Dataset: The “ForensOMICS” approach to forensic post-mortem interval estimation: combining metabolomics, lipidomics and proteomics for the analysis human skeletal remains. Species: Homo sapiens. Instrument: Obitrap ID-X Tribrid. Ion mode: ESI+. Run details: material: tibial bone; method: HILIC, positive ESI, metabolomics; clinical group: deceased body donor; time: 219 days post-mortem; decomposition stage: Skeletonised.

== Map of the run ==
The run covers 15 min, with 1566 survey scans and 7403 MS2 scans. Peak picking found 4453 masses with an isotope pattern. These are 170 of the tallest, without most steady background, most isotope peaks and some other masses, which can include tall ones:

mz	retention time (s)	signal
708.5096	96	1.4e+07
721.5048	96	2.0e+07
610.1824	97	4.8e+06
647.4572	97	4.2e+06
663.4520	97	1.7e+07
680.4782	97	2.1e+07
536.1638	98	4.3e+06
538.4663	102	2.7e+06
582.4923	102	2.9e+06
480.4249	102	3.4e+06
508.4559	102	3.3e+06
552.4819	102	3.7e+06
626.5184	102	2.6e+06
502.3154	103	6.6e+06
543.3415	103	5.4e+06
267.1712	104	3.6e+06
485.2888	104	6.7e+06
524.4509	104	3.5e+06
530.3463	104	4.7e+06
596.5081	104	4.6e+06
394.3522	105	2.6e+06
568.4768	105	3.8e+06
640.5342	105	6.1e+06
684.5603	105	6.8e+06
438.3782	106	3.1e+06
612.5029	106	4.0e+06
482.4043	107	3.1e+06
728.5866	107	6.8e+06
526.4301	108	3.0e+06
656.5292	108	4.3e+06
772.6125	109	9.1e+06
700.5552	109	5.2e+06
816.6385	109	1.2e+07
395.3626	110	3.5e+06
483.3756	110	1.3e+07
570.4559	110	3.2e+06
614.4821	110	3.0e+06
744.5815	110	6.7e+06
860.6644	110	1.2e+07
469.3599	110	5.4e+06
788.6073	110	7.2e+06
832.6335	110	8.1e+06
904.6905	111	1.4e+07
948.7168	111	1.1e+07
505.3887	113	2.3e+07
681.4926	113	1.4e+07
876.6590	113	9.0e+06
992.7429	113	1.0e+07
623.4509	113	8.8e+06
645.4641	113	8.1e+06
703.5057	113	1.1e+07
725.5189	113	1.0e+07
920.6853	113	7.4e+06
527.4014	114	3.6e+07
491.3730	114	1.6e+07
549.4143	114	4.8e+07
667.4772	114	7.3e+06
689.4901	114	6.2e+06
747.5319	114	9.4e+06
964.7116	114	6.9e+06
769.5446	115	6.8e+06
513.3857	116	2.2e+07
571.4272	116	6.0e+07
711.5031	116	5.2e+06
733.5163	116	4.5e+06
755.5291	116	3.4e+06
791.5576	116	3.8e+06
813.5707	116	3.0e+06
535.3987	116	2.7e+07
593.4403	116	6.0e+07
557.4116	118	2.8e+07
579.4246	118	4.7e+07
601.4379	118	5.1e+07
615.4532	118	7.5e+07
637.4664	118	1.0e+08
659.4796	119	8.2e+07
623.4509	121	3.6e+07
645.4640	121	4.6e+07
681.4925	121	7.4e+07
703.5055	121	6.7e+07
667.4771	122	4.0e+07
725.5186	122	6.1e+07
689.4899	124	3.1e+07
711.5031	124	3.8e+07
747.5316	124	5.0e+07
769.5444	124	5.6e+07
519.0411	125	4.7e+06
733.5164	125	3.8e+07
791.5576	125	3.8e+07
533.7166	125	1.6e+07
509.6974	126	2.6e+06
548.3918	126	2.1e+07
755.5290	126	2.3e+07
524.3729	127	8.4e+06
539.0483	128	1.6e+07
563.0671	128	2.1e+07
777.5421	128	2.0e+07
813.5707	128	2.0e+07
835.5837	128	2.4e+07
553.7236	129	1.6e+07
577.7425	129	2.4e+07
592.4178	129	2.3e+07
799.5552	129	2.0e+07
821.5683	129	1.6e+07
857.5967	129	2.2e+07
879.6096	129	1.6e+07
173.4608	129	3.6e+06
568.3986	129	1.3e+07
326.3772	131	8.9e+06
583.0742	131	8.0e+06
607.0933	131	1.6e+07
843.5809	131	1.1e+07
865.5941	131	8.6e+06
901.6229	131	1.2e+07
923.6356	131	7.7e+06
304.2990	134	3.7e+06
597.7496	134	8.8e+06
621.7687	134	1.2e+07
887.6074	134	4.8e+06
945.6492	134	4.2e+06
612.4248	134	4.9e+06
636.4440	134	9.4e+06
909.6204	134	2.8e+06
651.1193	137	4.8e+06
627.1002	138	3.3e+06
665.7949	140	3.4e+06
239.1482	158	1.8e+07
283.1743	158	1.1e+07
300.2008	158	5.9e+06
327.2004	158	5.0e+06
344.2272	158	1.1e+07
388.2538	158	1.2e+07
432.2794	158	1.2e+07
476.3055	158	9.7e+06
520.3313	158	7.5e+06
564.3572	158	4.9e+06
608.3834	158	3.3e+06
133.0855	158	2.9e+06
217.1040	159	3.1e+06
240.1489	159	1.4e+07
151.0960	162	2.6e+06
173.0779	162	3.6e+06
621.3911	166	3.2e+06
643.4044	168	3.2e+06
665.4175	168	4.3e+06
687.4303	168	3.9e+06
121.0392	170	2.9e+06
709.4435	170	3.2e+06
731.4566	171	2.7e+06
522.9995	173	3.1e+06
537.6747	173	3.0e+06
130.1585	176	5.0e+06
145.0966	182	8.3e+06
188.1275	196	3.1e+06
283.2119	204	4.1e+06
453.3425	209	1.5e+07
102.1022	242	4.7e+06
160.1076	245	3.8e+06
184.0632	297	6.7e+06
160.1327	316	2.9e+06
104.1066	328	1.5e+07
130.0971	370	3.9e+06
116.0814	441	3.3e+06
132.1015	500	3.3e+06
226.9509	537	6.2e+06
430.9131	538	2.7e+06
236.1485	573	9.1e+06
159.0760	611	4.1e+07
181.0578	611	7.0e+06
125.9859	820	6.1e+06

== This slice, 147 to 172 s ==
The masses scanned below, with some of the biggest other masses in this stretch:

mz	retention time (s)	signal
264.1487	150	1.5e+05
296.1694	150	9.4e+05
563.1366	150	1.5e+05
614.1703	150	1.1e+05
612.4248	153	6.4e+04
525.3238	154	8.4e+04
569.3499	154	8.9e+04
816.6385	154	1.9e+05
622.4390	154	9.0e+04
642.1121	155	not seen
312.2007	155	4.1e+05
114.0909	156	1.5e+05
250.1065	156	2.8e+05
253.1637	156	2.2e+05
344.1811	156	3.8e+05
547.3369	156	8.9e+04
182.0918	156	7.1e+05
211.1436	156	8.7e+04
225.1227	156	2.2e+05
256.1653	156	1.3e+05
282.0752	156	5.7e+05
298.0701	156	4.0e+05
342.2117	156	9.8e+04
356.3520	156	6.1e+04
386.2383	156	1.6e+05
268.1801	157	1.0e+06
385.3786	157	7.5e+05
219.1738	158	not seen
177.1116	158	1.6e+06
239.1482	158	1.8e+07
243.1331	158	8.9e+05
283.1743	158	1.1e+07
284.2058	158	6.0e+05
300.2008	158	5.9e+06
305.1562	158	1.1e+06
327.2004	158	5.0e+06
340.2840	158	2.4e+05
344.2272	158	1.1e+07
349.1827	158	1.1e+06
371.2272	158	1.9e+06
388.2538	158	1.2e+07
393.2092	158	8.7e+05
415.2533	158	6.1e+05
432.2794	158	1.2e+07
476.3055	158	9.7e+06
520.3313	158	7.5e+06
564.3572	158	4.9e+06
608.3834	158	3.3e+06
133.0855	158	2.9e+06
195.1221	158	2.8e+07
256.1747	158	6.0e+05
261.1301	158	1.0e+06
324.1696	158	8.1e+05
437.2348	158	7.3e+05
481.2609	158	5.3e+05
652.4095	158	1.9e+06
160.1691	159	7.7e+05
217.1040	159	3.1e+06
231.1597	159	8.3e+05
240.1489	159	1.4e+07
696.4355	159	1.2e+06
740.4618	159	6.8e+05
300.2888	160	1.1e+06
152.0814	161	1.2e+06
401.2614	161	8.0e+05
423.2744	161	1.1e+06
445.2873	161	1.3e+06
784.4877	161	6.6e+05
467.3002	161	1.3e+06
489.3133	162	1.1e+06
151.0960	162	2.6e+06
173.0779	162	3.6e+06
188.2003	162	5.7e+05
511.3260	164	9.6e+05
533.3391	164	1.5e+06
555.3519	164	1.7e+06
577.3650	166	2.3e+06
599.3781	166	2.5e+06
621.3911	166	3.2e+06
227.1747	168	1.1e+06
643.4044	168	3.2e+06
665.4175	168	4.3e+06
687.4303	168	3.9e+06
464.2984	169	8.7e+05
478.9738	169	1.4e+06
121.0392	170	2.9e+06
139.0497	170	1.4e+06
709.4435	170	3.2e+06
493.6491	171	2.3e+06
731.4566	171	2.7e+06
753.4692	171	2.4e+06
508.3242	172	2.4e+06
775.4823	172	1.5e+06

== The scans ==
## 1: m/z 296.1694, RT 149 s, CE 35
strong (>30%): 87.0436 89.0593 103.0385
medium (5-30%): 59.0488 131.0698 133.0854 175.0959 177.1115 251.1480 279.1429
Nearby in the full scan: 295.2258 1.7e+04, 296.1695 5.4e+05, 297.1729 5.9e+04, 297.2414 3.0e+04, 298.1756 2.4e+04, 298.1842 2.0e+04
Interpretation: Tentatively 1,4,7,10,13,16-hexaoxacyclooctadecan-2-one, O=C1COCCOCCOCCOCCOCCO1 (C12H22O7, [M+NH4]+). Estimated probability 0.65.
Chance of each structure for C12H22O7 [M+NH4]+: 1,4,7,10,13,16-hexaoxacyclooctadecan-2-one, O=C1COCCOCCOCCOCCOCCO1 0.65; none of these 0.35
Fragment ions: 59.0488: C3H7O+; 87.0436: C4H7O2+; 89.0593: C4H9O2+; 103.0385: C4H7O3+ loss of C8H19NO4; 131.0698: C6H11O3+ loss of C6H15NO4; 133.0854: C6H13O3+ loss of C6H13NO4; 175.0959: C8H15O4+ loss of C4H11NO3; 177.1115: C8H17O4+ loss of C4H9NO3; 251.1480: C11H23O6+ loss of CH3NO; 279.1429: C12H23O7+ loss of NH3

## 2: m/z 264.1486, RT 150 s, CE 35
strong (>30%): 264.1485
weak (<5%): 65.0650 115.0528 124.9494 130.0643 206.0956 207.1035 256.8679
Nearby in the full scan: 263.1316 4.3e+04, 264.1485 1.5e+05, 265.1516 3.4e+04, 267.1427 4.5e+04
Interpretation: Ion formula probably C17H18N3+. Estimated probability 0.83.
Chance of each structure for C17H17N3 [M+H]+: 4,5-bis(4-methylphenyl)-1H-imidazol-2-amine, Cc1ccc(-c2nc(N)[nH]c2-c2ccc(C)cc2)cc1 0.46; none of these 0.54
Fragment ions: 115.0528: C9H7+ loss of C8H11N3; 130.0643: C9H8N+ loss of C8H10N2; 206.0956: C15H12N+ loss of C2H6N2; 207.1035: C15H13N+•; 264.1485: precursor

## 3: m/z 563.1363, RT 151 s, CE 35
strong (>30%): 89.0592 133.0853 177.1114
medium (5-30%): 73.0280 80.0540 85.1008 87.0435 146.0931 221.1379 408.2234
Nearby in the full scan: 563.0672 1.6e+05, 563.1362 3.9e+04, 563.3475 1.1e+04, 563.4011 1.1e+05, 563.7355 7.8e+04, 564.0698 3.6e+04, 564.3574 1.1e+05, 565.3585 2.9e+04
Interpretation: Ranked ion formulas (unconfirmed): C26H27O14+ 0.40; C21H32KO15+ 0.14; C24H28NaO14+ 0.10. The spectrum may be mixed.

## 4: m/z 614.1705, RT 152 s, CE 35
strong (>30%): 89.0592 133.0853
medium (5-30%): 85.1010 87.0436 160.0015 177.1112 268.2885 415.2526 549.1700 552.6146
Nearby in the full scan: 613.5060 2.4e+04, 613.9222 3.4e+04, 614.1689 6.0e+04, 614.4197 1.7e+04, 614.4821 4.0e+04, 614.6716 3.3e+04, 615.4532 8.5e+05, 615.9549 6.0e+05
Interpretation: No annotation. The spectrum may be mixed.

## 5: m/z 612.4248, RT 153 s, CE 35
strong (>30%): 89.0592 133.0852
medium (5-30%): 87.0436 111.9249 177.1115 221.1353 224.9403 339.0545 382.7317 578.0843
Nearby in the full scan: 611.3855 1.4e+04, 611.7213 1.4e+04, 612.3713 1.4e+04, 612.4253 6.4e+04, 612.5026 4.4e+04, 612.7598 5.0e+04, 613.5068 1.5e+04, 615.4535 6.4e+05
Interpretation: No annotation. The spectrum may be mixed.

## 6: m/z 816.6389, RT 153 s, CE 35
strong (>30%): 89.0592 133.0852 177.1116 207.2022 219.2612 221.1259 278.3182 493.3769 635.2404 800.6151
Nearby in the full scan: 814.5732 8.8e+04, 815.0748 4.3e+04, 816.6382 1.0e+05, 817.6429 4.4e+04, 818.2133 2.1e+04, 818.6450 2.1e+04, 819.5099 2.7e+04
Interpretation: C42H90NO13+; most likely C42H86O13 as [M+NH4]+. No structure assigned.

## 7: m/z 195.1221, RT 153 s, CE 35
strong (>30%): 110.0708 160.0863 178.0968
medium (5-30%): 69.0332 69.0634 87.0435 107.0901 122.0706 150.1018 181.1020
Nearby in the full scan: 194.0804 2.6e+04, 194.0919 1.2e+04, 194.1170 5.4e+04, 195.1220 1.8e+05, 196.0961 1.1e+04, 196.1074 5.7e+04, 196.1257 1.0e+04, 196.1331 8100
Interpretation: Ion formula probably C8H19O5+. Another ion of the same compound would help confirm this.

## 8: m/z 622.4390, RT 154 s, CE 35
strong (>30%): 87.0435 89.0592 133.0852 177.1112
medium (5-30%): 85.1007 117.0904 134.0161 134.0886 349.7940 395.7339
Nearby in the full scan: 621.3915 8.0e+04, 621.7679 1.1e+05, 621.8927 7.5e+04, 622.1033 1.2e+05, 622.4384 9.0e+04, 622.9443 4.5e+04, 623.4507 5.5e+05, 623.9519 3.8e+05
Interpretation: No confident match or formula. The spectrum may be mixed.

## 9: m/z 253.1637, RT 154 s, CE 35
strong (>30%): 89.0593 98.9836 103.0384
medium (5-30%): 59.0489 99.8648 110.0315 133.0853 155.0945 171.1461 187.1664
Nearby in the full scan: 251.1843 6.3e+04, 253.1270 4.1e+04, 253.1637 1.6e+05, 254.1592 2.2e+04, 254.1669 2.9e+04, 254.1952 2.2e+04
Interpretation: Ion formula probably C11H25O6+. This scan alone may not settle the call. Estimated probability 0.83.
Chance of each structure for C11H24O6 [M+H]+: 2,5,8,11,14-Pentaoxahexadecan-16-ol, COCCOCCOCCOCCOCCO 0.15; COCCOCCOCOCCOCCOC 0.05; 2,3,4,5,6-pentamethoxyhexan-1-ol, COCC(OC)C(OC)C(OC)C(CO)OC 0.04; 1,2,4,5,6-pentamethoxyhexan-3-ol, COCC(OC)C(O)C(OC)C(COC)OC 0.03; none of these 0.73
Fragment ions: 59.0489: C3H7O+ loss of C8H18O5; 89.0593: C4H9O2+ loss of C7H16O4; 103.0384: C4H7O3+; 133.0853: C6H13O3+ loss of C5H12O3

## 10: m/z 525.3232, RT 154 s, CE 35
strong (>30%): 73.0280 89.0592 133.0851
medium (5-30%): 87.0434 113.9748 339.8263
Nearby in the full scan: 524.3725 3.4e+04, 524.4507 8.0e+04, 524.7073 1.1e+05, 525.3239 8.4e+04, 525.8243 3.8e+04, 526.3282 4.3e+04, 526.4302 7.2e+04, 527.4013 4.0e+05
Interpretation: Ranked ion formulas (unconfirmed): C29H49O6S+ 0.32. The spectrum may be mixed.

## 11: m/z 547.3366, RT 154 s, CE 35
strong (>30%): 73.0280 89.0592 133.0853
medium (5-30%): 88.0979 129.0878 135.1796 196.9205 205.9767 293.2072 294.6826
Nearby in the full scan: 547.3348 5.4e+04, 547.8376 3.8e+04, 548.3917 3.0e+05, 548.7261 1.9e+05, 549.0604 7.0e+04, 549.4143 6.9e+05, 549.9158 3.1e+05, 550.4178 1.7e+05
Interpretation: Unassigned.

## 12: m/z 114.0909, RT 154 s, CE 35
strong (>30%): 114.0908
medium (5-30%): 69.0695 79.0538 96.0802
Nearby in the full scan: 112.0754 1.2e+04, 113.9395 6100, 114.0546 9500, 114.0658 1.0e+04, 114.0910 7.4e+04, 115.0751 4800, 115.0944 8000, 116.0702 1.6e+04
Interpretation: C6H12NO+; most likely C6H11NO as [M+H]+. No structure assigned. Estimated probability 0.88.
Chance of each structure for C6H11NO [M+H]+: Caprolactam, OC1=NCCCCC1 0.35; none of these 0.65
Fragment ions: 69.0695: C5H9+ loss of CH3NO; 79.0538: C6H7+ loss of H2O + NH3; 96.0802: C6H10N+ loss of H2O; 114.0908: precursor

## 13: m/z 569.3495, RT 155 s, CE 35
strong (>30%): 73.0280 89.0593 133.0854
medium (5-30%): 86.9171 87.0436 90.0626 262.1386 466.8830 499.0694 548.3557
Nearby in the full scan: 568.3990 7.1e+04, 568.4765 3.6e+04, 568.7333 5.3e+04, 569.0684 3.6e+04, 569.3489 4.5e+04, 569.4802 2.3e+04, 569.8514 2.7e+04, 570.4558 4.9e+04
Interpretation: No confident match or formula. The spectrum may be mixed.

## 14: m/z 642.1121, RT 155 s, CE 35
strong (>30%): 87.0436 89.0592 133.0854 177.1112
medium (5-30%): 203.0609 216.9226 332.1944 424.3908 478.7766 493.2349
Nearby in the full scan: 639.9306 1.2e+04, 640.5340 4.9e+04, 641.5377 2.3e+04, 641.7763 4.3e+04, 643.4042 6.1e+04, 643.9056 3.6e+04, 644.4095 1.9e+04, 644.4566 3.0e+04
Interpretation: No confident match or formula.

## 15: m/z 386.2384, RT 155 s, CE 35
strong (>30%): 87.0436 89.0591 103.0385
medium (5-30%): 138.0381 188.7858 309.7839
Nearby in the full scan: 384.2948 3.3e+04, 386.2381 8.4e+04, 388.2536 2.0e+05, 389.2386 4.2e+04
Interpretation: No annotation.

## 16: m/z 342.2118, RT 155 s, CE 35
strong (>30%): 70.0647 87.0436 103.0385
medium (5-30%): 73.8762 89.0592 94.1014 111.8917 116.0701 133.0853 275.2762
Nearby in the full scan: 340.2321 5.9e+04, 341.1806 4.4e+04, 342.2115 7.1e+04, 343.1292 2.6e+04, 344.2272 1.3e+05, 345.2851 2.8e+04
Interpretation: Ion formula probably C14H32NO8+. The call may need more than this one scan. Estimated probability 0.64.
Fragment ions: 87.0436: C4H7O2+; 89.0592: C4H9O2+; 103.0385: C4H7O3+; 133.0853: C6H13O3+

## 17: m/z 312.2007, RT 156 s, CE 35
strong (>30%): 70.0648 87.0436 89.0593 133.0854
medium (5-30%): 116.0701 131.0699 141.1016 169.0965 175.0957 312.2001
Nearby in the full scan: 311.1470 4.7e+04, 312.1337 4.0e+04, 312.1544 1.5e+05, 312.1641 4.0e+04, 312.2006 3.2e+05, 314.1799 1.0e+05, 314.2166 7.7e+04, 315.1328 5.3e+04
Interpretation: Ion formula probably C13H30NO7+. Estimated probability 0.73.
Fragment ions: 70.0648: C4H8N+; 87.0436: C4H7O2+; 89.0593: C4H9O2+; 116.0701: C5H10NO2+; 131.0699: C6H11O3+; 133.0854: C6H13O3+ loss of C7H17NO4; 312.2001: precursor

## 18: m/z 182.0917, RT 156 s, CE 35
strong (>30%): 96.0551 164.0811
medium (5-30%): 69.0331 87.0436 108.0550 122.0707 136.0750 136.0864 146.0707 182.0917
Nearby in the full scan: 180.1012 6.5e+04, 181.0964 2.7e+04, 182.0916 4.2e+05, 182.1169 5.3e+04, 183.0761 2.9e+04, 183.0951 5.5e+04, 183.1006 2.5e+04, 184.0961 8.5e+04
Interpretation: Tentatively 4-(pyrimidin-2-ylamino)butanoic acid, O=C(O)CCCNc1ncccn1 (C8H11N3O2, [M+H]+). Estimated probability 0.50.
Chance of each structure for C8H11N3O2 [M+H]+: 4-(pyrimidin-2-ylamino)butanoic acid, O=C(O)CCCNc1ncccn1 0.50; none of these 0.50
Fragment ions: 69.0331: C4H5O+ loss of C4H7N3O; 87.0436: C4H7O2+ loss of C4H5N3; 96.0551: C4H6N3+ loss of C4H6O2; 108.0550: C5H6N3+ loss of C3H6O2; 122.0707: C6H8N3+ loss of C2H4O2; 136.0864: C7H10N3+ loss of CH2O2; 146.0707: C8H8N3+ loss of 2 H2O; 164.0811: C8H10N3O+ loss of H2O; 182.0917: precursor

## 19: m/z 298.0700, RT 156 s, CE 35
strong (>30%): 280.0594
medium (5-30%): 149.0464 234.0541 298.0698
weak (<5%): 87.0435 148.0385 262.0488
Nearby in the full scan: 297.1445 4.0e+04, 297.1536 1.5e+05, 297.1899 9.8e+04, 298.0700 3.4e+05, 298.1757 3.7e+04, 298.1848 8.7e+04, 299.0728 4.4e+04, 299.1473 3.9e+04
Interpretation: C16H12NO5+; most likely C16H11NO5 as [M+H]+. No structure assigned. Estimated probability 0.86.
Fragment ions: 148.0385: C8H6NO2+ loss of C8H6O3; 234.0541: C15H8NO2+ loss of CH2O2 + H2O; 280.0594: C16H10NO4+ loss of H2O; 298.0698: precursor

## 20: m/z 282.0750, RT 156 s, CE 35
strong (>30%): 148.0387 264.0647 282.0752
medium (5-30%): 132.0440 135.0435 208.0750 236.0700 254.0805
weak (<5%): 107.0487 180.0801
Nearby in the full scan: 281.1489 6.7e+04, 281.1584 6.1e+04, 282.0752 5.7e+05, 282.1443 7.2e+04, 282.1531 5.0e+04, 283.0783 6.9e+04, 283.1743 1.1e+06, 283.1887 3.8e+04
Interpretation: C16H12NO4+; most likely C16H11NO4 as [M+H]+. No structure assigned. Estimated probability 0.87.
Fragment ions: 107.0487: C7H7O+ loss of C9H5NO3; 132.0440: C8H6NO+ loss of C8H6O3; 135.0435: C8H7O2+ loss of C8H5NO2; 148.0387: C8H6NO2+ loss of C8H6O2; 180.0801: C13H10N+ loss of C3H2O4; 208.0750: C14H10NO+ loss of C2H2O3; 236.0700: C15H10NO2+ loss of CH2O2; 254.0805: C15H12NO3+ loss of CO; 264.0647: C16H10NO3+ loss of H2O; 282.0752: precursor

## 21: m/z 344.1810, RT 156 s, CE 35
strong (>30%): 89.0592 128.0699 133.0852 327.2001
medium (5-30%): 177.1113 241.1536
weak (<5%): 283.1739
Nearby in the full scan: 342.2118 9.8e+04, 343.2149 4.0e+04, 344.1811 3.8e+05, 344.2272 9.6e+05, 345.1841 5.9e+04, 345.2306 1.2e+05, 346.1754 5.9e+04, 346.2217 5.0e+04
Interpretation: Ion formula probably C15H26N3O6+. Estimated probability 0.51. The spectrum may be mixed.
Fragment ions: 89.0592: C4H9O2+; 128.0699: C6H10NO2+; 133.0852: C6H13O3+; 177.1113: C8H17O4+ loss of C7H9N3O2; 241.1536: C12H21N2O3+ loss of C3H5NO3

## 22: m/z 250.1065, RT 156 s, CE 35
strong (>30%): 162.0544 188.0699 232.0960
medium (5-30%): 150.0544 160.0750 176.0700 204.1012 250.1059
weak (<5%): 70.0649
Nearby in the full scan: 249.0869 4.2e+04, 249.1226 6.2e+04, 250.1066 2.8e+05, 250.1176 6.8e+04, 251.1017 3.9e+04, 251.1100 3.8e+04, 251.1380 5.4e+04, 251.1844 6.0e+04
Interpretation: C13H16NO4+; most likely C13H15NO4 as [M+H]+. No structure assigned. Estimated probability 0.98.
Chance of each structure for C13H15NO4 [M+H]+: 5-(3-oxo-4H-1,4-benzoxazin-6-yl)pentanoic acid, O=C(O)CCCCc1ccc2c(c1)NC(=O)CO2 0.37; 5-(3-methyl-2-oxo-1,3-benzoxazol-5-yl)pentanoic acid, Cn1c(=O)oc2ccc(CCCCC(=O)O)cc21 0.06; 5-(3-methyl-2-oxo-1,3-benzoxazol-6-yl)pentanoic acid, Cn1c(=O)oc2cc(CCCCC(=O)O)ccc21 0.04; none of these 0.53
Fragment ions: 70.0649: C4H8N+ loss of C9H8O4; 150.0544: C8H8NO2+ loss of C5H8O2; 160.0750: C10H10NO+ loss of C3H6O3; 162.0544: C9H8NO2+ loss of C4H8O2; 176.0700: C10H10NO2+ loss of C3H6O2; 188.0699: C11H10NO2+ loss of C2H6O2; 204.1012: C12H14NO2+ loss of CH2O2; 232.0960: C13H14NO3+ loss of H2O; 250.1059: precursor

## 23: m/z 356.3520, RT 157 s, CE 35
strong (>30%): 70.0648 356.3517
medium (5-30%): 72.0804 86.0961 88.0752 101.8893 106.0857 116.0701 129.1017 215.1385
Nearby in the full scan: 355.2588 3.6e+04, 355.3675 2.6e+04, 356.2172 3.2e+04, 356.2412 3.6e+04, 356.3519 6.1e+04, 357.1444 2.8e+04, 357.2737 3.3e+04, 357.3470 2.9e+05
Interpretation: C22H46NO2+; most likely C22H45NO2 as [M+H]+. No structure assigned. This scan alone may not settle the call. Estimated probability 0.72. The spectrum may be mixed.
Fragment ions: 70.0648: C4H8N+; 72.0804: C4H10N+; 86.0961: C5H12N+; 88.0752: C4H10NO+; 106.0857: C4H12NO2+; 116.0701: C5H10NO2+; 356.3517: precursor

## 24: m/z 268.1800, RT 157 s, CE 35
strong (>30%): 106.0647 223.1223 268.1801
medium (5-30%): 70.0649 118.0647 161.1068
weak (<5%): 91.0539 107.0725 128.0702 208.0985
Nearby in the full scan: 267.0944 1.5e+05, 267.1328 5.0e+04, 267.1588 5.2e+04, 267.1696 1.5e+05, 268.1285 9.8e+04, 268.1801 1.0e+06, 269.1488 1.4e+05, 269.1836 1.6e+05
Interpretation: C17H22N3+; most likely C17H21N3 as [M+H]+. No structure assigned. Estimated probability 0.93. Class: Benzene and substituted derivatives.
Fragment ions: 70.0649: C4H8N+ loss of C13H14N2; 91.0539: C7H7+ loss of C10H15N3; 106.0647: C7H8N+ loss of C10H14N2; 118.0647: C8H8N+ loss of C9H14N2; 161.1068: C10H13N2+ loss of C7H9N; 223.1223: C15H15N2+ loss of C2H7N; 268.1801: precursor

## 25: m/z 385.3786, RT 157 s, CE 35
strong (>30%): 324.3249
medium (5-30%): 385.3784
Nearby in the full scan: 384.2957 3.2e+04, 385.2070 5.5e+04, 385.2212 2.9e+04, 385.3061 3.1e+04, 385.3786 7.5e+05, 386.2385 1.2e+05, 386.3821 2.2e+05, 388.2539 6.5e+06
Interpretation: [M+H]+ of C23H48N2O2; a weak lead is N,N-dimethyl-3-(octadecanoylamino)propan-1-amine oxide, CCCCCCCCCCCCCCCCCC(=O)NCCC[N+](C)(C)[O-] or something close to it. This scan alone may not settle the call. Estimated probability 0.52.
Fragment ions: 324.3249: C21H42NO+ loss of C2H7NO; 385.3784: precursor

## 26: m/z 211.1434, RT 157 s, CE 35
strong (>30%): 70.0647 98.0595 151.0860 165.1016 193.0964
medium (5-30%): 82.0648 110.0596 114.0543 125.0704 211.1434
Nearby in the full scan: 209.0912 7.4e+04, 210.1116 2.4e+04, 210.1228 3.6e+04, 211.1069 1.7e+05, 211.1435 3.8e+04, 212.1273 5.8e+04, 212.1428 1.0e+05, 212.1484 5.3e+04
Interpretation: Precursor loses C2H6O to 165.1016. The spectrum may be mixed.

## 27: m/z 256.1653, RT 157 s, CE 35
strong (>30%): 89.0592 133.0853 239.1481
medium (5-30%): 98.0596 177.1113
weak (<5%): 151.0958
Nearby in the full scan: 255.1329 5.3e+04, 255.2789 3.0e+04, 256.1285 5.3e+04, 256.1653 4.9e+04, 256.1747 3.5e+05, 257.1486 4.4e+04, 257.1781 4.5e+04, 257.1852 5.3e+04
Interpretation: Composition C12H22N3O3+; not identified further. Another ion of the same compound would help confirm this. Estimated probability 0.94.
Fragment ions: 98.0596: C5H8NO+ loss of C7H14N2O2

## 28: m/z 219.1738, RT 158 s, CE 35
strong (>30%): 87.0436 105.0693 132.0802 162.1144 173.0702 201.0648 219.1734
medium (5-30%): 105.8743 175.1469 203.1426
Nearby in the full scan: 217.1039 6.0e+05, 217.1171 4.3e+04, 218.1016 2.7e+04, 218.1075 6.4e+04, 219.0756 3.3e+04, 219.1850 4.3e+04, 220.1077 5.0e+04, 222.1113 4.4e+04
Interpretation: Composition C15H23O+; not identified further. This scan alone may not settle the call.

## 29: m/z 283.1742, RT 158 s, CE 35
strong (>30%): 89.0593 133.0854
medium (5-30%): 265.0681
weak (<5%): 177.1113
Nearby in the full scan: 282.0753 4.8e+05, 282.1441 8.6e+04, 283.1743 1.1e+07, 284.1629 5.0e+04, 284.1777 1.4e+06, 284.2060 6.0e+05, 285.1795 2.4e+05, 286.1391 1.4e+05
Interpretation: [M+H]+, C12H26O7, OCCOCCOCCOCCOCCOCCO, Hexaethylene glycol [level 2].
Fragment ions: 89.0593: C4H9O2+ from *CCOCCO; 133.0854: C6H13O3+ from *CCOCCOCCO; 177.1113: C8H17O4+ from *CCOCCOCCOCCO

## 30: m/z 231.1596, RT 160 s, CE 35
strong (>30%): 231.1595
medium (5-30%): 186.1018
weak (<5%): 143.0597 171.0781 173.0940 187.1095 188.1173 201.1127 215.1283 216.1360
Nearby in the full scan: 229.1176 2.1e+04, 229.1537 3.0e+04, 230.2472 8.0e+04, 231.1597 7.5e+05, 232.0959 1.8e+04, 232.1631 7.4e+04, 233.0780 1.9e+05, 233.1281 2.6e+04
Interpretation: C13H19N4+; most likely C13H18N4 as [M+H]+. No structure assigned. Estimated probability 0.99.
Fragment ions: 143.0597: C9H7N2+ loss of C4H12N2; 171.0781: C10H9N3+•; 173.0940: C10H11N3+•; 186.1018: C11H12N3+ loss of C2H7N; 187.1095: C11H13N3+•; 188.1173: C11H14N3+ loss of C2H5N; 201.1127: C11H13N4+ loss of C2H6; 215.1283: C12H15N4+ loss of CH4; 216.1360: C12H16N4+•; 231.1595: precursor

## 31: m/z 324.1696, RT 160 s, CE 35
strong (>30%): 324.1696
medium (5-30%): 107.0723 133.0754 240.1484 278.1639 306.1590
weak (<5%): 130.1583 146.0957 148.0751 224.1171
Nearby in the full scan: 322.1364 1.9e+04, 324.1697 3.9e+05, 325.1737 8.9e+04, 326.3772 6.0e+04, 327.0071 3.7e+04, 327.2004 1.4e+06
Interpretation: C19H22N3O2+; most likely C19H21N3O2 as [M+H]+. No structure assigned. Estimated probability 0.86.
Fragment ions: 107.0723: C7H9N+•; 133.0754: C8H9N2+ loss of C11H13NO2; 146.0957: C10H12N+ loss of C9H10N2O2; 148.0751: C9H10NO+ loss of C10H12N2O; 224.1171: C14H14N3+ loss of C5H8O2; 240.1484: C15H18N3+ loss of C4H4O2; 278.1639: C18H20N3+ loss of CH2O2; 306.1590: C19H20N3O+ loss of H2O; 324.1696: precursor

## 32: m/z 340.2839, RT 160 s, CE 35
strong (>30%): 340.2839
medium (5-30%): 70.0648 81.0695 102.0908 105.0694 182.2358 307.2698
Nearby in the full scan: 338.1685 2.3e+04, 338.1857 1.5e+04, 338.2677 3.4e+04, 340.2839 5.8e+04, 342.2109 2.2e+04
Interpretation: Ion formula probably C20H38NO3+. Estimated probability 0.73.
Fragment ions: 70.0648: C4H8N+; 81.0695: C6H9+; 102.0908: C5H12NO+; 105.0694: C8H9+; 340.2839: precursor

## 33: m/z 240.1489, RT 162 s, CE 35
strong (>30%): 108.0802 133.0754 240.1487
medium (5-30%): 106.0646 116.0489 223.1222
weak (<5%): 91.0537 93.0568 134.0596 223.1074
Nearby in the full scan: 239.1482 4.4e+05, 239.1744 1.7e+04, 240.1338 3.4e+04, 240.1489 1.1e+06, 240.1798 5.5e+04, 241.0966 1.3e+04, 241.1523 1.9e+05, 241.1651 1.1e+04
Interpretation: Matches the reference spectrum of Ditolylguanidine. Formula C15H17N3, ion [M+H]+, structure Cc1ccccc1N=C(N)Nc1ccccc1C.
Fragment ions: 91.0537: C7H7+ from *c1ccccc1C; 106.0646: C7H8N+ from *Nc1ccccc1C; 108.0802: C7H10N+ from *Nc1ccccc1C; 116.0489: C8H6N+ loss of C7H12N2; 133.0754: C8H9N2+ from *C(N)=Nc1ccccc1C; 223.1222: C15H15N2+ loss of NH3; 240.1487: precursor

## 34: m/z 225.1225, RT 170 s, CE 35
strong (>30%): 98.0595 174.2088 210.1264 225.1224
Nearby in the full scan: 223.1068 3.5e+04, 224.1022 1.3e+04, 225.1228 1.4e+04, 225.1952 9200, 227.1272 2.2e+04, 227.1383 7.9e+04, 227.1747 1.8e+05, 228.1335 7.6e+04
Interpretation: Ion formula probably C11H17N2O3+.

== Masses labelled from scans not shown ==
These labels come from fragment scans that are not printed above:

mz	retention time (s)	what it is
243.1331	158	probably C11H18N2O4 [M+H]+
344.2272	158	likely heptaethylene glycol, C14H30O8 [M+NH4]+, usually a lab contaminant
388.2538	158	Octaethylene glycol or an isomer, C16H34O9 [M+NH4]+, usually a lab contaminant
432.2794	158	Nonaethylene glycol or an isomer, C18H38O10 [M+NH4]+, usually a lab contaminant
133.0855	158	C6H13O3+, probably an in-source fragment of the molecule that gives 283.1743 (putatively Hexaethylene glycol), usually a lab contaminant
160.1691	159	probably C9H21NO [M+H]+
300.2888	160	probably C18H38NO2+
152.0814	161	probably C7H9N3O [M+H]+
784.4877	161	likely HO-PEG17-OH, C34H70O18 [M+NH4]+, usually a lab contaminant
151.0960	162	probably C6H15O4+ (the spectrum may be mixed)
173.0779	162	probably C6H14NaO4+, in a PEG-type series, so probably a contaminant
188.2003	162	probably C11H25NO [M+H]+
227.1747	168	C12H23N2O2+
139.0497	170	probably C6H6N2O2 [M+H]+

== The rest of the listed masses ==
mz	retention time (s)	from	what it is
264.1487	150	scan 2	tentatively C17H18N3+
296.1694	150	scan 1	tentatively 1,4,7,10,13,16-hexaoxacyclooctadecan-2-one, C12H22O7 [M+NH4]+, usually a lab contaminant
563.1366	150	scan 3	not assigned
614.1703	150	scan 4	not assigned
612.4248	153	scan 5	not assigned
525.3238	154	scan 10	not assigned
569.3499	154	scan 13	not assigned
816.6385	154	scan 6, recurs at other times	probably C42H86O13 [M+NH4]+ (perhaps background, or a peak's tail)
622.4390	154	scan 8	not assigned
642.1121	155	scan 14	not assigned
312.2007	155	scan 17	tentatively C13H30NO7+
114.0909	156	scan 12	probably C6H11NO [M+H]+
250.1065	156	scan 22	probably C13H15NO4 [M+H]+
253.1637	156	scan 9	tentatively C11H25O6+
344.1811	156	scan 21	tentatively C15H26N3O6+ (the spectrum may be mixed)
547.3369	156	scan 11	not assigned
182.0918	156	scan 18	tentatively 4-(pyrimidin-2-ylamino)butanoic acid, C8H11N3O2 [M+H]+
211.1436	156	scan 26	not assigned
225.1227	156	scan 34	tentatively C11H17N2O3+
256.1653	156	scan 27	probably C12H22N3O3+
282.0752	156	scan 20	probably C16H11NO4 [M+H]+
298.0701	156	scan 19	probably C16H11NO5 [M+H]+
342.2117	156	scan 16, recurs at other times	tentatively C14H32NO8+ (perhaps background, or a peak's tail)
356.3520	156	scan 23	probably C22H45NO2 [M+H]+ (the spectrum may be mixed)
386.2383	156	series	likely an ethoxylated polymer, in a series 44.026 Da apart in neutral mass
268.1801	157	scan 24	probably C17H21N3 [M+H]+
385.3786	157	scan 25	tentatively N,N-dimethyl-3-(octadecanoylamino)propan-1-amine oxide or an isomer, C23H48N2O2 [M+H]+, usually a lab contaminant
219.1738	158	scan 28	probably C15H23O+ (not in the survey scan, so doubtful)
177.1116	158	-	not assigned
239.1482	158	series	likely an ethoxylated polymer, in a series 44.026 Da apart in neutral mass
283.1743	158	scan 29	putatively Hexaethylene glycol, C12H26O7 [M+H]+, usually a lab contaminant
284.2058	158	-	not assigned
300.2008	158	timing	probably [M+NH4]+ of the molecule that gives 283.1743 (putatively Hexaethylene glycol), usually a lab contaminant
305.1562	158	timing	probably [M+Na]+ of the molecule that gives 283.1743 (putatively Hexaethylene glycol), usually a lab contaminant
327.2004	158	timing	probably [M+H]+ of the molecule that gives 344.2272 (likely heptaethylene glycol), usually a lab contaminant
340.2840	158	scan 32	tentatively C20H38NO3+
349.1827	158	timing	probably [M+Na]+ of the molecule that gives 344.2272 (likely heptaethylene glycol), usually a lab contaminant
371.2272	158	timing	probably [M+H]+ of the molecule that gives 388.2538 (Octaethylene glycol or an isomer), usually a lab contaminant
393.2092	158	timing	probably [M+Na]+ of the molecule that gives 388.2538 (Octaethylene glycol or an isomer), usually a lab contaminant
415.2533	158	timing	probably [M+H]+ of the molecule that gives 432.2794 (Nonaethylene glycol or an isomer), usually a lab contaminant
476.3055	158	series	likely an ethoxylated polymer, in a series 44.026 Da apart in neutral mass
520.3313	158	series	likely an ethoxylated polymer, in a series 44.026 Da apart in neutral mass
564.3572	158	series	likely an ethoxylated polymer, in a series 44.026 Da apart in neutral mass
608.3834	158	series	likely an ethoxylated polymer, in a series 44.026 Da apart in neutral mass
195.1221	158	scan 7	tentatively C8H19O5+
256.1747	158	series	likely an ethoxylated polymer, in a series 44.026 Da apart in neutral mass
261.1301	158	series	likely an ethoxylated polymer, in a series 44.026 Da apart in neutral mass
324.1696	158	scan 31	probably C19H21N3O2 [M+H]+
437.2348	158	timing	probably [M+Na]+ of the molecule that gives 432.2794 (Nonaethylene glycol or an isomer), usually a lab contaminant
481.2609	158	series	likely an ethoxylated polymer, in a series 44.026 Da apart in neutral mass
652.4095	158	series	likely an ethoxylated polymer, in a series 44.026 Da apart in neutral mass
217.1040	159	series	likely an ethoxylated polymer, in a series 44.026 Da apart in neutral mass
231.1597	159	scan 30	probably C13H18N4 [M+H]+
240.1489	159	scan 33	putatively Ditolylguanidine, C15H17N3 [M+H]+, usually a lab contaminant
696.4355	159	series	likely an ethoxylated polymer, in a series 44.026 Da apart in neutral mass
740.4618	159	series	likely an ethoxylated polymer, in a series 44.026 Da apart in neutral mass
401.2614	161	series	likely an ethoxylated polymer, in a series 44.026 Da apart in neutral mass
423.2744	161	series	likely an ethoxylated polymer, in a series 44.026 Da apart in neutral mass
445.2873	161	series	likely an ethoxylated polymer, in a series 44.026 Da apart in neutral mass
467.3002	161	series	likely an ethoxylated polymer, in a series 44.026 Da apart in neutral mass
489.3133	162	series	likely an ethoxylated polymer, in a series 44.026 Da apart in neutral mass
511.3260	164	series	likely an ethoxylated polymer, in a series 44.026 Da apart in neutral mass
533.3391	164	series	likely an ethoxylated polymer, in a series 44.026 Da apart in neutral mass
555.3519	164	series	likely an ethoxylated polymer, in a series 44.026 Da apart in neutral mass
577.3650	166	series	likely an ethoxylated polymer, in a series 44.026 Da apart in neutral mass
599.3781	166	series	likely an ethoxylated polymer, in a series 44.026 Da apart in neutral mass
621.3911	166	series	likely an ethoxylated polymer, in a series 44.026 Da apart in neutral mass
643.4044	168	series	likely an ethoxylated polymer, in a series 44.026 Da apart in neutral mass
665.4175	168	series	likely an ethoxylated polymer, in a series 44.026 Da apart in neutral mass
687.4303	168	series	likely an ethoxylated polymer, in a series 44.026 Da apart in neutral mass
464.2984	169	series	likely an ethoxylated polymer, in a series 44.026 Da apart in neutral mass
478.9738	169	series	likely an ethoxylated polymer, in a series 44.026 Da apart in neutral mass
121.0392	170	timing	probably [M+H-H2O]+ of the molecule that gives 139.0497 (C6H6N2O2)
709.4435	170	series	likely an ethoxylated polymer, in a series 44.026 Da apart in neutral mass
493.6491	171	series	likely an ethoxylated polymer, in a series 44.026 Da apart in neutral mass
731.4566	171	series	likely an ethoxylated polymer, in a series 44.026 Da apart in neutral mass
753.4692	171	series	likely an ethoxylated polymer, in a series 44.026 Da apart in neutral mass
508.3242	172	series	likely an ethoxylated polymer, in a series 44.026 Da apart in neutral mass
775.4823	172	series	likely an ethoxylated polymer, in a series 44.026 Da apart in neutral mass

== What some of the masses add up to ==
- At 158 s, 4 masses probably come from one molecule, putatively Hexaethylene glycol (C12H26O7), usually a lab contaminant: 283.1743 [M+H]+, 305.1562 [M+Na]+, 300.2008 [M+NH4]+ and 133.0855 fragment.
- At 158 s, 3 masses probably come from one molecule, Octaethylene glycol or an isomer (C16H34O9), usually a lab contaminant: 388.2538 [M+NH4]+, 371.2272 [M+H]+ and 393.2092 [M+Na]+.
- At 158 s, 3 masses probably come from one molecule, Nonaethylene glycol or an isomer (C18H38O10), usually a lab contaminant: 432.2794 [M+NH4]+, 415.2533 [M+H]+ and 437.2348 [M+Na]+.
- At 158 s, 3 masses probably come from one molecule, likely heptaethylene glycol (C14H30O8), usually a lab contaminant: 344.2272 [M+NH4]+, 327.2004 [M+H]+ and 349.1827 [M+Na]+.
- At 170 s, 2 masses probably come from one molecule, C6H6N2O2: 139.0497 [M+H]+ and 121.0392 [M+H-H2O]+.